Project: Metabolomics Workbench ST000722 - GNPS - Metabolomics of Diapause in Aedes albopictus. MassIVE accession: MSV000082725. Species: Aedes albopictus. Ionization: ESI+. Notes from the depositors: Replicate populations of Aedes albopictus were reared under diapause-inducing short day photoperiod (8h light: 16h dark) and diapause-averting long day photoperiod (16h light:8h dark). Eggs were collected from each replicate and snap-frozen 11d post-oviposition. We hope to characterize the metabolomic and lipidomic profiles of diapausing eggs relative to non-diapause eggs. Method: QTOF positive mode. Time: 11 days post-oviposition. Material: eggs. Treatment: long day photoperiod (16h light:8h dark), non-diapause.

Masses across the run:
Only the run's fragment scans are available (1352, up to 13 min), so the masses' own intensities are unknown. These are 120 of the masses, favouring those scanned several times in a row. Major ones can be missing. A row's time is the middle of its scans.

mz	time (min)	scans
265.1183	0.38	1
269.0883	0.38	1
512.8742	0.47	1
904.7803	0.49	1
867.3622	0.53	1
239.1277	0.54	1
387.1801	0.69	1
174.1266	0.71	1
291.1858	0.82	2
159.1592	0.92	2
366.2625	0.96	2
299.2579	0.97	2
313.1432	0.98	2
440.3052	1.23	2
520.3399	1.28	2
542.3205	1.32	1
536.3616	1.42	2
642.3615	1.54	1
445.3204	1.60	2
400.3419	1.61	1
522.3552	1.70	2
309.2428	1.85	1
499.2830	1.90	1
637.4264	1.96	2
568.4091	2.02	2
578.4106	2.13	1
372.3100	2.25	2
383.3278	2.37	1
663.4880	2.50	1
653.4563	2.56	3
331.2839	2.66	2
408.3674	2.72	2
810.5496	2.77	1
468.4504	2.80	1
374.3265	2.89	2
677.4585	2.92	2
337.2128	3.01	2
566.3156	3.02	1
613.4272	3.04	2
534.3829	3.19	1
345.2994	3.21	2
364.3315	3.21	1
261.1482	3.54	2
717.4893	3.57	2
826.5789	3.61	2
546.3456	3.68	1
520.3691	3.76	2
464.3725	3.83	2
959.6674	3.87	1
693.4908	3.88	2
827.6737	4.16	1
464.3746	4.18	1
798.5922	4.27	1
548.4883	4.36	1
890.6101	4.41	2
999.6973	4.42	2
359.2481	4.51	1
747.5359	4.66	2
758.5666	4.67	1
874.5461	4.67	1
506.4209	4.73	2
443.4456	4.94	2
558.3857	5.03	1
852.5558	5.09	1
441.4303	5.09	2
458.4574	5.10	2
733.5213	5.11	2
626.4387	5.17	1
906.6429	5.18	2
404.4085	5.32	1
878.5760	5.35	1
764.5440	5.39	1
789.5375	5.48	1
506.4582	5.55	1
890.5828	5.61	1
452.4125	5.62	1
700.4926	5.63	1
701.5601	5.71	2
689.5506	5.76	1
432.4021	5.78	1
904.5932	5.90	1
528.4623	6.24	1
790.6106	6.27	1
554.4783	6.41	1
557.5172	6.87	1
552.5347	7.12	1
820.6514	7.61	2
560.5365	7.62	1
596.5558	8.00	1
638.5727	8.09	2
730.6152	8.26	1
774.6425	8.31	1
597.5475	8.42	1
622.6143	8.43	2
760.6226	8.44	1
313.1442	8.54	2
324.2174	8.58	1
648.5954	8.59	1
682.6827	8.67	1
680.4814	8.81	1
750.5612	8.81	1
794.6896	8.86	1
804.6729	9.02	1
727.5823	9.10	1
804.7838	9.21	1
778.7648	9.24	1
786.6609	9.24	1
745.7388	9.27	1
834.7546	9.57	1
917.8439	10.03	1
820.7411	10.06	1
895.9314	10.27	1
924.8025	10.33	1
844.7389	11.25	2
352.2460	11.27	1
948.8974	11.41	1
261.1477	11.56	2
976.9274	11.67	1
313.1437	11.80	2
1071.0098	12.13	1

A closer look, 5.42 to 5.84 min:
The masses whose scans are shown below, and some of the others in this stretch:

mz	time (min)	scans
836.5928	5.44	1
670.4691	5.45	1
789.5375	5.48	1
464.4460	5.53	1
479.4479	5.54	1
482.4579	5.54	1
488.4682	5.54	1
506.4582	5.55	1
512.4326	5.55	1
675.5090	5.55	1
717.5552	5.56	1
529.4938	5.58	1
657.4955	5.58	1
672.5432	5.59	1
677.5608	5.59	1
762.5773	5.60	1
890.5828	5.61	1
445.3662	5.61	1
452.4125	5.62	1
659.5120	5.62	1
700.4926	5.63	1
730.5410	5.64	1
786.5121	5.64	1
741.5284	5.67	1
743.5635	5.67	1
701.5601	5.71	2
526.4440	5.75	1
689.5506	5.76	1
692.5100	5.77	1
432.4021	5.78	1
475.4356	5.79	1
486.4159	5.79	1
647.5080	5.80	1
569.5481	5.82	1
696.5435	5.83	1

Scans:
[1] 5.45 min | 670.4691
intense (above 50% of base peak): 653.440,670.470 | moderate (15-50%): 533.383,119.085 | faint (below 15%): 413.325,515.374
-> Likely formula C40H60O7 ([M+NH4]+, ion C40H64NO7+).
Fragment ions:
670.470 = C40H64NO7+ precursor
653.440 = C40H61O7+ (loss of NH3)
533.383 = C32H53O6+ (loss of C8H11NO)
515.374 = C32H51O5+ (loss of C8H13NO2)
413.325 = C24H45O5+
119.085 = C9H11+

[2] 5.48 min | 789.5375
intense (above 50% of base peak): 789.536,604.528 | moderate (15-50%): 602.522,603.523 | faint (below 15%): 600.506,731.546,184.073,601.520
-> Probably PS 35:3, C41H74NO10P, as [M+NH4]+.
Fragment ions:
789.536 = C41H78N2O10P+ precursor
604.528 = C38H70NO4+ (loss of C3H8NO6P)
184.073 = C5H15NO4P+

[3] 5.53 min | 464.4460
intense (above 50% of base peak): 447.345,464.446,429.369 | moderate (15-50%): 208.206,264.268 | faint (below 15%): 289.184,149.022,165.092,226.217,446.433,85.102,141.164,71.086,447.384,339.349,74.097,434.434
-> Ion formula C30H58NO2+; adduct and structure open. Another ion of the same compound would help confirm this. Some main peaks are unassigned, so the spectrum may be mixed.

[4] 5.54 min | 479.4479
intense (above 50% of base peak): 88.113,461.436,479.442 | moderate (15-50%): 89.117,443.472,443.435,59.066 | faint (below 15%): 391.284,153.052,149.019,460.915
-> Precursor loses H2O to 461.436, HCl to 443.472. Fragments with one fitting formula: 88.113 C5H14N+.

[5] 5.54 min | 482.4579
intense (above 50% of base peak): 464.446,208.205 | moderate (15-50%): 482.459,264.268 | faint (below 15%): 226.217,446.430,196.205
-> A weak lead: Cer 30:1;O2, C30H59NO3, [M+H]+.
Fragment ions:
482.459 = C30H60NO3+ precursor
464.446 = C30H58NO2+ (loss of H2O)
264.268 = C18H34N+
226.217 = C14H28NO+
208.205 = C14H26N+
196.205 = C13H26N+

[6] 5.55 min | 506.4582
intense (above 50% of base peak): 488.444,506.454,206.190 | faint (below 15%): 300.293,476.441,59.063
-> A weak lead: Cer 32:3;O2, C32H59NO3, [M+H]+.
Fragment ions:
506.454 = C32H60NO3+ precursor
488.444 = C32H58NO2+ (loss of H2O)
206.190 = C14H24N+

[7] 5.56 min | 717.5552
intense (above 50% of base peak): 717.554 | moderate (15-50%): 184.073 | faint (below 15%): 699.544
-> Tentative composition C39H78N2O7P+.
Fragment ions:
717.554 = C39H78N2O7P+ precursor
699.544 = C39H76N2O6P+ (loss of H2O)
184.073 = C5H15NO4P+

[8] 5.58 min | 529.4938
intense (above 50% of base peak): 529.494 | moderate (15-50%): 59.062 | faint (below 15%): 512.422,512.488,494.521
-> Ion formula C31H65N2O4+; adduct and structure open. Another ion of the same compound would help confirm this.

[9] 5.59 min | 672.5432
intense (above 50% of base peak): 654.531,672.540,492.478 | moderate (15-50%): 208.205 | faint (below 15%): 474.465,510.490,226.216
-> Probably HexCer 32:1;O2, C38H73NO8, as [M+H]+.
Fragment ions:
672.540 = C38H74NO8+ precursor
654.531 = C38H72NO7+ (loss of H2O)
510.490 = C32H64NO3+ (loss of C6H10O5)
492.478 = C32H62NO2+ (loss of C6H12O6)
474.465 = C32H60NO+ (loss of C6H14O7)
226.216 = C14H28NO+
208.205 = C14H26N+

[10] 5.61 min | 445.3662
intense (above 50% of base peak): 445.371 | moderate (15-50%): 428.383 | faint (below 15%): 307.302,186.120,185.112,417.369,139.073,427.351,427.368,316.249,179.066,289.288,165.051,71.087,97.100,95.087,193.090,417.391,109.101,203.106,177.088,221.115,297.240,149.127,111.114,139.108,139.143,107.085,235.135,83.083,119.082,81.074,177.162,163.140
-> Precursor loses CO to 417.369. Fragments with one fitting formula: 149.127 C6H17N2O2+, 109.101 C8H13+, 107.085 C8H11+.

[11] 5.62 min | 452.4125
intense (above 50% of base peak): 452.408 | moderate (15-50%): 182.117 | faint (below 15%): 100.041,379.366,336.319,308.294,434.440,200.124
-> Candidate ion formulas, none certain: C28H54NO3+ 0.11.

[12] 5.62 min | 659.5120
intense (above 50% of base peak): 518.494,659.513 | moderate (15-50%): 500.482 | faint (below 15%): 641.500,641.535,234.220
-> A weak lead: PE-Cer 34:2;O2, C36H71N2O6P, [M+H]+.
Fragment ions:
659.513 = C36H72N2O6P+ precursor
641.500 = C36H70N2O5P+ (loss of H2O)
518.494 = C34H64NO2+ (loss of C2H8NO4P)
500.482 = C34H62NO+
234.220 = C16H28N+

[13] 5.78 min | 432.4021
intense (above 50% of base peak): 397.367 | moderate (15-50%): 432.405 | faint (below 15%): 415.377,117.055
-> A weak lead: MG 22:0, C25H50O4, [M+NH4]+.
Fragment ions:
432.405 = C25H54NO4+ precursor
415.377 = C25H51O4+ (loss of NH3)
397.367 = C25H49O3+ (loss of H2O + NH3)
117.055 = C5H9O3+

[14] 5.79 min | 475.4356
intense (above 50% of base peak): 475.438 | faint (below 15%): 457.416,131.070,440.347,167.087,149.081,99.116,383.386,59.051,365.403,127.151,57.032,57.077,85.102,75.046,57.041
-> Fragments with one fitting formula: 99.116 C7H15+, 57.032 C3H5O+.

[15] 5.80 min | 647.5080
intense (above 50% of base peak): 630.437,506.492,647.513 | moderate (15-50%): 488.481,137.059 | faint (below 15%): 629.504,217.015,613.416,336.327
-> Tentative composition C35H72N2O6P+. This scan alone may not settle the call.
Fragment ions:
647.513 = C35H72N2O6P+ precursor
629.504 = C35H70N2O5P+ (loss of H2O)
506.492 = C33H64NO2+ (loss of C2H8NO4P)
488.481 = C33H62NO+
336.327 = C22H42NO+
137.059 = C8H9O2+

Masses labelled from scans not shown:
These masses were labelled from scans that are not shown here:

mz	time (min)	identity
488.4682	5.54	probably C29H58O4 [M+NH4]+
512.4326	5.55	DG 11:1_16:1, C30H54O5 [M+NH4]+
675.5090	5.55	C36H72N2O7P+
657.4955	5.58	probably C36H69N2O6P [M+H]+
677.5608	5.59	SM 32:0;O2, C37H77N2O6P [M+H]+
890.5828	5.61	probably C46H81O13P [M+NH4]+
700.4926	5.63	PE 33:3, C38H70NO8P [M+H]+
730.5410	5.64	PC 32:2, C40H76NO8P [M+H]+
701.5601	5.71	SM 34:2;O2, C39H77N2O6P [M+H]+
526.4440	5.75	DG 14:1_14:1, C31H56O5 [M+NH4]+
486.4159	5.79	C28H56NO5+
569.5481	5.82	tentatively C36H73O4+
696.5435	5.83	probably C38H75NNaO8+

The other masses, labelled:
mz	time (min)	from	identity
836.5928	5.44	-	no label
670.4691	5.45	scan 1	probably C40H60O7 [M+NH4]+
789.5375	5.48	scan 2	likely PS 35:3, C41H74NO10P [M+NH4]+
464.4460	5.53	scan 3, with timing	probably [M+H-H2O]+ of the molecule that gives 482.4579 (tentatively Cer 30:1;O2)
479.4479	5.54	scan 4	no label
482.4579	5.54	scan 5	tentatively Cer 30:1;O2, C30H59NO3 [M+H]+
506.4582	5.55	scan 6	tentatively Cer 32:3;O2, C32H59NO3 [M+H]+
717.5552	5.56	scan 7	tentatively C39H78N2O7P+
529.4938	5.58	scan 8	probably C31H65N2O4+
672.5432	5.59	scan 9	likely HexCer 32:1;O2, C38H73NO8 [M+H]+
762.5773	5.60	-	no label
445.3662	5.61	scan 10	no label
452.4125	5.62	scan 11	no label
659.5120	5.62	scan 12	tentatively PE-Cer 34:2;O2, C36H71N2O6P [M+H]+
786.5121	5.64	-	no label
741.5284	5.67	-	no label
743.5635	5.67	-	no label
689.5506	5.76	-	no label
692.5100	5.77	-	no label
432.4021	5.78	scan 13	tentatively MG 22:0, C25H50O4 [M+NH4]+
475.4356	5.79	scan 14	no label
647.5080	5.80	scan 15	tentatively C35H72N2O6P+

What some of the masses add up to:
- At 5.54 min, 2 masses probably come from one molecule, tentatively Cer 30:1;O2 (C30H59NO3): 482.4579 [M+H]+ and 464.4460 [M+H-H2O]+.